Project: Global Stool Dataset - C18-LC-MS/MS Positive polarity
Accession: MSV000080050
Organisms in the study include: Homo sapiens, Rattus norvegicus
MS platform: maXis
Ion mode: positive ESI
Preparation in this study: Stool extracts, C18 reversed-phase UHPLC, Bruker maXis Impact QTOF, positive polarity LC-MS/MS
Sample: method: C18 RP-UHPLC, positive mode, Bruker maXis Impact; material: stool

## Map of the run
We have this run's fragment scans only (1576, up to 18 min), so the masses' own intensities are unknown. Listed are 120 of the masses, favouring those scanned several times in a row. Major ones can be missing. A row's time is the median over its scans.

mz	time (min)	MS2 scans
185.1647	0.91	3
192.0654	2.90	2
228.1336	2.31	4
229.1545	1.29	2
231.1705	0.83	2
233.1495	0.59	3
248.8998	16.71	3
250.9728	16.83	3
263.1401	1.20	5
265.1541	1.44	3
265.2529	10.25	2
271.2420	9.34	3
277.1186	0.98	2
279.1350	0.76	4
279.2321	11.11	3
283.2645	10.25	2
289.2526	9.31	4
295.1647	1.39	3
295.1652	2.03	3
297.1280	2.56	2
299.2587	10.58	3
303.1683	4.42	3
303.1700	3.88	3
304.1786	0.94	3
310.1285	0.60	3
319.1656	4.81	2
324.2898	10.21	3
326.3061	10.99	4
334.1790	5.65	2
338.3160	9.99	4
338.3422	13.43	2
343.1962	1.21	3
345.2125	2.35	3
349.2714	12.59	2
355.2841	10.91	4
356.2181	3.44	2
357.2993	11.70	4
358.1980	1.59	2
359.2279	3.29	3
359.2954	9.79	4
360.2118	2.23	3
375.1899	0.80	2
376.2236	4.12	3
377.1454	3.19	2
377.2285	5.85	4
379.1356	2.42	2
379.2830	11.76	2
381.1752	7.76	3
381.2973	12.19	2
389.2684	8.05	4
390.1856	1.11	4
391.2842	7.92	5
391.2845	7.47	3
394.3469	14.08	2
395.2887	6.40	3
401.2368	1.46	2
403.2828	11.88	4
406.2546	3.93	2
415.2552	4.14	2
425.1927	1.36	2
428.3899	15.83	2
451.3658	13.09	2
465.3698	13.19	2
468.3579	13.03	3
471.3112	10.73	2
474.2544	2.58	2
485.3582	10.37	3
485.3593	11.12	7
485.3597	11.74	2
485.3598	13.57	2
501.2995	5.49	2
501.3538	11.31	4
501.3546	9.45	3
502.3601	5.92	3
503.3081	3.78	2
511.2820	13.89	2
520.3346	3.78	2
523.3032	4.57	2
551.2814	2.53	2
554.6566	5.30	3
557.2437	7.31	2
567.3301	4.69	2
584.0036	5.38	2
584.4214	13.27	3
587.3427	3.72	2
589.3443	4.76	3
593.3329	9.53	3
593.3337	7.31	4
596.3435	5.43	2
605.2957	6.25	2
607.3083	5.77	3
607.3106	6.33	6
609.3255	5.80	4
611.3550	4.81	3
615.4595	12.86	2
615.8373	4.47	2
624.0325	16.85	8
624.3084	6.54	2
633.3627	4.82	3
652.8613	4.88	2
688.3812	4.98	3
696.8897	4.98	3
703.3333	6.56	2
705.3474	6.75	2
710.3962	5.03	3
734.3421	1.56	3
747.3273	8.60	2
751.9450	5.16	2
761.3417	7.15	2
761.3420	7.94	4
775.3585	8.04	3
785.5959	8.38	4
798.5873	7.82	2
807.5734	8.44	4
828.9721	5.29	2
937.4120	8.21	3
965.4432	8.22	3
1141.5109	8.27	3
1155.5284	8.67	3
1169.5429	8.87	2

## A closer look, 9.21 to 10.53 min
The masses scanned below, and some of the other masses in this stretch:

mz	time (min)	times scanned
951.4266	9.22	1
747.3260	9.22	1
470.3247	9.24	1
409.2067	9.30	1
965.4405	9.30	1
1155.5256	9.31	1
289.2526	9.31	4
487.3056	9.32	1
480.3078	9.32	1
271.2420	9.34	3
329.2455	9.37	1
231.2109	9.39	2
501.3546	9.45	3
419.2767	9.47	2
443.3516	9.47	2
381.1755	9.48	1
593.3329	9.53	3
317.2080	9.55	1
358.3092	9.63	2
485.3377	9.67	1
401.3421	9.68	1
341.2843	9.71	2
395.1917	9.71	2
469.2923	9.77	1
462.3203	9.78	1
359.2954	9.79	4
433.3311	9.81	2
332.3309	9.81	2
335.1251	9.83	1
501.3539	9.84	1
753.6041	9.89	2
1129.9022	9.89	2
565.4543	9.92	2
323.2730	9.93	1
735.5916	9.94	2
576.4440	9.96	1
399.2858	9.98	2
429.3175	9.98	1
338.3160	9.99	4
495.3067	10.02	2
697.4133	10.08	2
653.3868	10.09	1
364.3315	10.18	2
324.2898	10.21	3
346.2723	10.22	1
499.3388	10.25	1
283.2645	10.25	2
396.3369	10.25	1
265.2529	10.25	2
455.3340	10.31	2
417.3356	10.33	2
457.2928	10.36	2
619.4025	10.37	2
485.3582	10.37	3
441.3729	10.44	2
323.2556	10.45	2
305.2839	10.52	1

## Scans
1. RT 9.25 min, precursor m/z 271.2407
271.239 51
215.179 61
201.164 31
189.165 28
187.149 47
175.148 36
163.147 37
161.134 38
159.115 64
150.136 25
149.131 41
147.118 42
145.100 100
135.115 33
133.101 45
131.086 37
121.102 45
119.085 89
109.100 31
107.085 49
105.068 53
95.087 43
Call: Fragments with one fitting formula: 145.100 C11H13+, 133.101 C10H13+, 131.086 C10H11+, 121.102 C9H13+, 119.085 C9H11+, 107.085 C8H11+.

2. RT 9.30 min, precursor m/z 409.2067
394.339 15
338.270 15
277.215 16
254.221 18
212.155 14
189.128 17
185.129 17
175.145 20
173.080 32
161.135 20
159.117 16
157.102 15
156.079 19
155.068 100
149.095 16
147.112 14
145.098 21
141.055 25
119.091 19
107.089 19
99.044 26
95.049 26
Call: Fragments with one fitting formula: 159.117 C12H15+, 147.112 C6H15N2O2+, 141.055 C7H9O3+, 99.044 C5H7O2+.

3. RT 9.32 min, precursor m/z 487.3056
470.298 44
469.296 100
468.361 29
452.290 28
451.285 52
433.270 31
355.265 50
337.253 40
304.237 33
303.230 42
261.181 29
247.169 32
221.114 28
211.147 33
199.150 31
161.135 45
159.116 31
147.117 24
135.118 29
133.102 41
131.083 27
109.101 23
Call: Ion formula probably C29H43O6+.
Peak assignments: 469.296: C29H41O5+ (loss of H2O) | 452.290: C29H40O4+• | 451.285: C29H39O4+ (loss of 2 H2O) | 433.270: C29H37O3+ (loss of 3 H2O) | 355.265: C24H35O2+ (loss of C5H8O4) | 337.253: C24H33O+ (loss of C5H10O5) | 304.237: C20H32O2+• | 303.230: C20H31O2+ (loss of C9H12O4) | 247.169: C16H23O2+ | 211.147: C16H19+ | 159.116: C12H15+ | 147.117: C11H15+ | 109.101: C8H13+

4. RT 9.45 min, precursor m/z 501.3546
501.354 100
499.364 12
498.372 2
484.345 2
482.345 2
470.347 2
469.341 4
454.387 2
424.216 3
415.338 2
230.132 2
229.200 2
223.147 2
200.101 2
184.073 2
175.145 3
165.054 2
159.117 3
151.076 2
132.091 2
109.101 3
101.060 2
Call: Fragments with one fitting formula: 159.117 C12H15+, 109.101 C8H13+, 101.060 C5H9O2+.

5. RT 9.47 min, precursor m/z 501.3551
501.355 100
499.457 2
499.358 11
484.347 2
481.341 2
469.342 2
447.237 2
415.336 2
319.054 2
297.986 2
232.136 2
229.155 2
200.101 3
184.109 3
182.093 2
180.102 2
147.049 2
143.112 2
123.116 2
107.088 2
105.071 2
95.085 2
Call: Fragments with one fitting formula: 123.116 C9H15+, 95.085 C7H11+.

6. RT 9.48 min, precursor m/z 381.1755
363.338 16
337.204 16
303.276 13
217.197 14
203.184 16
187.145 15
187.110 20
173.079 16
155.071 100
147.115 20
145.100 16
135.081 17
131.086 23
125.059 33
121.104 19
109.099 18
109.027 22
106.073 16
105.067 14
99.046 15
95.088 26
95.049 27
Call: Ion formula probably C16H29O10+.

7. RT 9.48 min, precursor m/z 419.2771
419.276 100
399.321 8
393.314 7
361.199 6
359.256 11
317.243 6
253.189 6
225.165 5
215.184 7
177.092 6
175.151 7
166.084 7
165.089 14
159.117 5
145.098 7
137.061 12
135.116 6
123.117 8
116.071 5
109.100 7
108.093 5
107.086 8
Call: Ion formula probably C25H39O5+. This scan alone may not settle the call.

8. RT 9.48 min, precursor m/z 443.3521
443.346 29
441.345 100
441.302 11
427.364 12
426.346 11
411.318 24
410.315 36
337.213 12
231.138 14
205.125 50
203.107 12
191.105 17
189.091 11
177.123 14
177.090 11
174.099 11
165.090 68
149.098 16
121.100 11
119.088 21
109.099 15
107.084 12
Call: Ion formula probably C29H47O3+. Some main peaks are unassigned, so the spectrum may be mixed.

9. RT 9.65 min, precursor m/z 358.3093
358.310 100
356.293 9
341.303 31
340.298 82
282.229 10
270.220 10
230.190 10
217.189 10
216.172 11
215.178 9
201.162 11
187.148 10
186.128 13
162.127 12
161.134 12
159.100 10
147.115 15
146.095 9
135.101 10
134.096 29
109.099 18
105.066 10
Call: Ion formula probably C24H40NO+.

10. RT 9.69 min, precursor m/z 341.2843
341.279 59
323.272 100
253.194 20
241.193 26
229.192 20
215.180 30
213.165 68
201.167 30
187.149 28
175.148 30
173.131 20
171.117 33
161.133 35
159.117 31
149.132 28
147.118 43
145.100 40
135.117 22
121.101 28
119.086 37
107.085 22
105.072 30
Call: Fragments with one fitting formula: 171.117 C13H15+, 161.133 C12H17+, 159.117 C12H15+, 149.132 C11H17+, 145.100 C11H13+, 135.117 C10H15+, 121.101 C9H13+, 107.085 C8H11+.

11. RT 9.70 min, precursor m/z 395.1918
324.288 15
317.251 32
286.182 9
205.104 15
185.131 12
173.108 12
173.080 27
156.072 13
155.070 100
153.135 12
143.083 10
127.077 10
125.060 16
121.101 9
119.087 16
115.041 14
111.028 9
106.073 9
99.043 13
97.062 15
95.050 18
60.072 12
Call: Ion formula probably C17H31O10+.

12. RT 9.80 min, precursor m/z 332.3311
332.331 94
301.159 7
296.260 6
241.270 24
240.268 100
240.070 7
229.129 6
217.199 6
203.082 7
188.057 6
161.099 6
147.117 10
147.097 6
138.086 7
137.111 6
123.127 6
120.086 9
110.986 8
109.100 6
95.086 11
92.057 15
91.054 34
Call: [M]+ of C23H42N; a weak lead is Benzyl-dimethyl-tetradecylammonium, CCCCCCCCCCCCCC[N+](C)(C)Cc1ccccc1 or something close to it.
Peak assignments: 332.331: C23H42N+ (precursor) | 240.268: C16H34N+ (loss of C7H8) | 147.117: C11H15+ (loss of C12H27N) | 95.086: C7H11+ | 91.054: C7H7+

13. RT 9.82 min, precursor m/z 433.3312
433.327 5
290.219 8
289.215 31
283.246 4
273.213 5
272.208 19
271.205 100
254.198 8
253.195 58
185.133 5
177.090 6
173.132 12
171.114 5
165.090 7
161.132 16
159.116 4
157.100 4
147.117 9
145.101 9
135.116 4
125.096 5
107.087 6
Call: [M+H]+ of C27H44O4; a weak lead is Gitogenin, CC1CCC2(OC1)OC1CC3C4CCC5CC(O)C(O)CC5(C)C4CCC3(C)C1C2C or something close to it.
Ranked candidates for C27H44O4 [M+H]+: 0.39 Gitogenin, CC1CCC2(OC1)OC1CC3C4CCC5CC(O)C(O)CC5(C)C4CCC3(C)C1C2C | 0.07 Rockogenin, CC1CCC2(OC1)OC1CC3C4CCC5CC(O)CCC5(C)C4CC(O)C3(C)C1C2C | 0.05 Chlorogenin, CC1CCC2(OC1)OC1CC3C4CC(O)C5CC(O)CCC5(C)C4CCC3(C)C1C2C | 0.04 5beta-spirostan-1beta,3alpha-diol, CC1CCC2(OC1)OC1CC3C4CCC5CC(O)CC(O)C5(C)C4CCC3(C)C1C2C | 0.45 something else
Peak assignments: 433.327: C27H45O4+ (precursor) | 289.215: C19H29O2+ (loss of C8H16O2) | 271.205: C19H27O+ (loss of C8H18O3) | 185.133: C14H17+ | 177.090: C11H13O2+ | 173.132: C13H17+ | 165.090: C10H13O2+ | 161.132: C12H17+ | 159.116: C12H15+ | 147.117: C11H15+ | 145.101: C11H13+ | 125.096: C8H13O+

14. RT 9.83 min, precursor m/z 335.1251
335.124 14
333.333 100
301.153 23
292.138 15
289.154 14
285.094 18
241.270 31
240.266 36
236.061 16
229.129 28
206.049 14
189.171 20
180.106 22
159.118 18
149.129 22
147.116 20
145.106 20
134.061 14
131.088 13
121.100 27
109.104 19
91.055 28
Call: Fragments with one fitting formula: 91.055 C7H7+.

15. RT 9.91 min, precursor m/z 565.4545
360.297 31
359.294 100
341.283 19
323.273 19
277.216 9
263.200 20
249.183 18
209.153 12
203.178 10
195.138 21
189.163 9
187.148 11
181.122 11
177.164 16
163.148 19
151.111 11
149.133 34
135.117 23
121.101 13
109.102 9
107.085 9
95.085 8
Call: Fragments with one fitting formula: 163.148 C12H19+, 149.133 C11H17+, 135.117 C10H15+, 121.101 C9H13+, 109.102 C8H13+, 107.085 C8H11+, 95.085 C7H11+. Formula candidates: C33H61N2O5+ 0.09.

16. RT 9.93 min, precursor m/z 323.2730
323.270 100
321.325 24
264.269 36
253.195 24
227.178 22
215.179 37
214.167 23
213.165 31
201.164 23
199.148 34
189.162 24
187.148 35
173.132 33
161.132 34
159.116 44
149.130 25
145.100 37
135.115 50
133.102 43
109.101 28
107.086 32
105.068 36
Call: Fragments with one fitting formula: 173.132 C13H17+, 161.132 C12H17+, 159.116 C12H15+, 145.100 C11H13+, 133.102 C10H13+, 109.101 C8H13+, 107.086 C8H11+.

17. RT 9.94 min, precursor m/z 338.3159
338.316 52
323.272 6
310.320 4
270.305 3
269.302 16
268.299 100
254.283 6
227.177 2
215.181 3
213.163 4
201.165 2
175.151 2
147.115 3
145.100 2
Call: Formula candidates: C20H40N3O+ 0.30.

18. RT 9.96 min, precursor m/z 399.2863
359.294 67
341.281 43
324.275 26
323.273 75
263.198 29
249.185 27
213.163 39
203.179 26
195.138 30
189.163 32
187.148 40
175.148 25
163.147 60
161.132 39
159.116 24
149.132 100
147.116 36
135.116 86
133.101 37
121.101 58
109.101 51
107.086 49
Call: C24H40O3, seen as [M+Na]+. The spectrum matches Lithocholic acid, CC(CCC(=O)O)C1CCC2C3CCC4CC(O)CCC4(C)C3CCC12C (MSI level 2). Stereochemistry is not determined.
Peak assignments: 323.273: C24H35+ | 263.198: C15H28NaO2+ (loss of C9H12O) | 249.185: C16H25O2+ (loss of C8H15NaO) | 213.163: C16H21+ | 203.179: C15H23+ (loss of C9H17NaO3) | 195.138: C12H19O2+ | 189.163: C14H21+ | 187.148: C14H19+ | 175.148: C13H19+ | 163.147: C12H19+ | 161.132: C12H17+ | 159.116: C12H15+ | 149.132: C11H17+ | 147.116: C11H15+ | 135.116: C10H15+ | 133.101: C10H13+ | 121.101: C9H13+ | 109.101: C8H13+ | 107.086: C8H11+

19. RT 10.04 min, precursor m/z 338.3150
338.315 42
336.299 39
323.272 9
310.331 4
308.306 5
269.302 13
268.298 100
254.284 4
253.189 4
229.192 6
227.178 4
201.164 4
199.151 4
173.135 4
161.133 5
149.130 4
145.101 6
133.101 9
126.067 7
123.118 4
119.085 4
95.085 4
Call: Fragments with one fitting formula: 133.101 C10H13+.

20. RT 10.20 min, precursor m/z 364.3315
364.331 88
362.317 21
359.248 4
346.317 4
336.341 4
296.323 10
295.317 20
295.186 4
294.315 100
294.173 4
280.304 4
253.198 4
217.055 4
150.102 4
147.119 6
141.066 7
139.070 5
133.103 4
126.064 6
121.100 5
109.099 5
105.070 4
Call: Formula candidates: C22H42N3O+ 0.50. If right, neutral C22H41N3O, [M+H]+. Assuming C22H42N3O+: assigned ions: 294.315 C20H40N+, 105.070 C8H9+.

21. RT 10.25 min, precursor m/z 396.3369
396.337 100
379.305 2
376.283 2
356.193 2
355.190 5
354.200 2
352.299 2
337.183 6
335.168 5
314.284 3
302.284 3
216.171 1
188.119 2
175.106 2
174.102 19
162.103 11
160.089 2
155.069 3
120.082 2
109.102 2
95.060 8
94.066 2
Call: Fragments with one fitting formula: 95.060 C5H7N2+, 94.066 C6H8N+. Formula candidates: C26H42N3+ 0.10.

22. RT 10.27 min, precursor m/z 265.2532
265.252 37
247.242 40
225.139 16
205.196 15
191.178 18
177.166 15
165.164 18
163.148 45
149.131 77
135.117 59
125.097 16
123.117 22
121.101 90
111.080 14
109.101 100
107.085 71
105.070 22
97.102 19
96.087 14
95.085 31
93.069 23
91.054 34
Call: Ion formula probably C18H33O+.
Peak assignments: 265.252: C18H33O+ (precursor) | 247.242: C18H31+ (loss of H2O) | 205.196: C15H25+ (loss of C3H8O) | 191.178: C14H23+ (loss of C4H10O) | 165.164: C12H21+ (loss of C6H12O) | 163.148: C12H19+ (loss of C6H14O) | 135.117: C10H15+ (loss of C8H18O) | 123.117: C9H15+ (loss of C9H18O) | 121.101: C9H13+ (loss of C9H20O) | 111.080: C7H11O+ (loss of C11H22) | 109.101: C8H13+ (loss of C10H20O) | 107.085: C8H11+ (loss of C10H22O) | 105.070: C8H9+ | 95.085: C7H11+ (loss of C11H22O) | 93.069: C7H9+ (loss of C11H24O) | 91.054: C7H7+

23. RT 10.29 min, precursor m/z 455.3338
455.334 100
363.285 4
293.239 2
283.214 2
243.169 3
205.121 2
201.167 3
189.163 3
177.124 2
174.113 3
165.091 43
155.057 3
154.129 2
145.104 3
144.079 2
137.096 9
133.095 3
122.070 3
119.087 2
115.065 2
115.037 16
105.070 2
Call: Ion formula probably C24H48NaO6+.
Peak assignments: 455.334: C24H48NaO6+ (precursor) | 363.285: C21H40NaO3+ (loss of C3H8O3) | 205.121: C13H17O2+ | 189.163: C14H21+ | 177.124: C10H18NaO+ | 165.091: C10H13O2+ | 137.096: C9H13O+ | 115.037: C3H8NaO3+ | 105.070: C8H9+

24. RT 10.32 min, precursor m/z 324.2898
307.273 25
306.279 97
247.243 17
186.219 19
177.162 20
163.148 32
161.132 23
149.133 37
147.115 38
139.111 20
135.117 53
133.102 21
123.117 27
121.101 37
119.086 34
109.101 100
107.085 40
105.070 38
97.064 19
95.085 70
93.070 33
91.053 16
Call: A weak lead: NAE 18:2, C20H37NO2, [M+H]+.
Peak assignments: 306.279: C20H36NO+ (loss of H2O) | 247.243: C18H31+ (loss of C2H7NO2) | 177.162: C13H21+ (loss of C7H17NO2) | 163.148: C12H19+ (loss of C8H19NO2) | 161.132: C12H17+ | 149.133: C11H17+ (loss of C9H21NO2) | 139.111: C9H15O+ (loss of C11H23NO) | 135.117: C10H15+ (loss of C10H23NO2) | 133.102: C10H13+ | 123.117: C9H15+ | 121.101: C9H13+ | 119.086: C9H11+ | 109.101: C8H13+ | 107.085: C8H11+ | 105.070: C8H9+ | 97.064: C6H9O+ | 95.085: C7H11+ | 93.070: C7H9+

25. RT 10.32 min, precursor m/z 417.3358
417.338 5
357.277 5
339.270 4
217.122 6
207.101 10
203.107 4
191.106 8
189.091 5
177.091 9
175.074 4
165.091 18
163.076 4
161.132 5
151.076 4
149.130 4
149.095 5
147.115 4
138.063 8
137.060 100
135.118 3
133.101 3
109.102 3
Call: C27H45O3+; most likely C27H44O3 as [M+H]+. No structure assigned.
Ranked candidates for C27H44O3 [M+H]+: 0.10 CCCCCCCCCCCCCCCC=CC(=O)CCc1ccc(O)c(OC)c1 (in silico) | 0.90 something else
Peak assignments: 417.338: C27H45O3+ (precursor) | 357.277: C24H37O2+ (loss of C3H8O) | 339.270: C24H35O+ | 217.122: C14H17O2+ | 207.101: C12H15O3+ | 191.106: C12H15O2+ | 189.091: C12H13O2+ | 177.091: C11H13O2+ | 165.091: C10H13O2+ | 161.132: C12H17+ | 151.076: C9H11O2+ | 137.060: C8H9O2+

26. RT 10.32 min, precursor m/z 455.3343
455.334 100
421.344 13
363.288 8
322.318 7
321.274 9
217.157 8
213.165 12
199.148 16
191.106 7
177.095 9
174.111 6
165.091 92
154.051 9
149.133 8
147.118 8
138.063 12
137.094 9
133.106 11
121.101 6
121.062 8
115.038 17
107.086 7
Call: Neutral losses: H2S to 421.344. Fragments with one fitting formula: 149.133 C11H17+, 121.101 C9H13+.

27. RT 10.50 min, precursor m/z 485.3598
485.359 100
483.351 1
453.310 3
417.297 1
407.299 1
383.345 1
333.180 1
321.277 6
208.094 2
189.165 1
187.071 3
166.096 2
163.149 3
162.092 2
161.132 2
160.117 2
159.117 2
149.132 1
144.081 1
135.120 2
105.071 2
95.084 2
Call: Ion formula probably C31H49O4+. This scan alone may not settle the call.

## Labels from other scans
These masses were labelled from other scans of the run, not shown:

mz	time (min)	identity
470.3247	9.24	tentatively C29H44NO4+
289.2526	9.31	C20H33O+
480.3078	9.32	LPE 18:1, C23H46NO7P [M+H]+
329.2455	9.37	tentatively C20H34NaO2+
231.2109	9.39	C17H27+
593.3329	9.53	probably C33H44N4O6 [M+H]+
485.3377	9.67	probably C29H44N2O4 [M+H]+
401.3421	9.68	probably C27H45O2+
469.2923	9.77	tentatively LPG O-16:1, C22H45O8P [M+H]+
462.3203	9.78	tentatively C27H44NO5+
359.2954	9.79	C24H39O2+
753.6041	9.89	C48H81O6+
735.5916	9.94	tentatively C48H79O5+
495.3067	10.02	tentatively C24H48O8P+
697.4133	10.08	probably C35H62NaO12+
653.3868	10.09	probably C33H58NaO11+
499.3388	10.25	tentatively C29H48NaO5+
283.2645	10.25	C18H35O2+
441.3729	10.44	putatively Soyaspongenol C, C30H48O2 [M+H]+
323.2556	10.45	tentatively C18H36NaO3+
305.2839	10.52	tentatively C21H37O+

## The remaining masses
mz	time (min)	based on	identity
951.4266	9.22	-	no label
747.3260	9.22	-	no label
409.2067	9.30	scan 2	no label
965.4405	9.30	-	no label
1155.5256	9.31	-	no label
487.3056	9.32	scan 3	tentatively C29H43O6+
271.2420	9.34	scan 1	no label
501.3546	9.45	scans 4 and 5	no label
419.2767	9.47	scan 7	tentatively C25H39O5+
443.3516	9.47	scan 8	tentatively C29H47O3+ (the spectrum may be mixed)
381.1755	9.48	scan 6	tentatively C16H29O10+
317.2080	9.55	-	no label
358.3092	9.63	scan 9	tentatively C24H40NO+
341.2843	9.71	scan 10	no label
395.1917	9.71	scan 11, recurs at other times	tentatively C17H31O10+ (perhaps background, or a peak's tail)
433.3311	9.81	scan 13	tentatively Gitogenin or an isomer, C27H44O4 [M+H]+
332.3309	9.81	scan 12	tentatively Benzyl-dimethyl-tetradecylammonium or an isomer, C23H42N [M]+, usually a lab contaminant
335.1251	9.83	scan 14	no label
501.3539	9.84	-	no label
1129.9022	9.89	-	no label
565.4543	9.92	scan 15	no label
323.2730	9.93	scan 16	no label
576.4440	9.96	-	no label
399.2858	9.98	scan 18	putatively Lithocholic acid, C24H40O3 [M+Na]+
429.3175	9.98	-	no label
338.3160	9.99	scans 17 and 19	no label
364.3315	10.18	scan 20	no label
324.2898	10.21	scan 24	tentatively NAE 18:2, C20H37NO2 [M+H]+
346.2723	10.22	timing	probably [M+Na]+ of the molecule that gives 324.2898 (tentatively NAE 18:2)
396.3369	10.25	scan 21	no label
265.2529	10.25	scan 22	tentatively C18H33O+
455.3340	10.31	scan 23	tentatively C24H48NaO6+
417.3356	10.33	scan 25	probably C27H44O3 [M+H]+
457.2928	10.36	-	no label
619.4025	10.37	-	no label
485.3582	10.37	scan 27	tentatively C31H49O4+

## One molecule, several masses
- At 10.21 min, 2 masses probably come from one molecule, tentatively NAE 18:2 (C20H37NO2): 324.2898 [M+H]+ and 346.2723 [M+Na]+.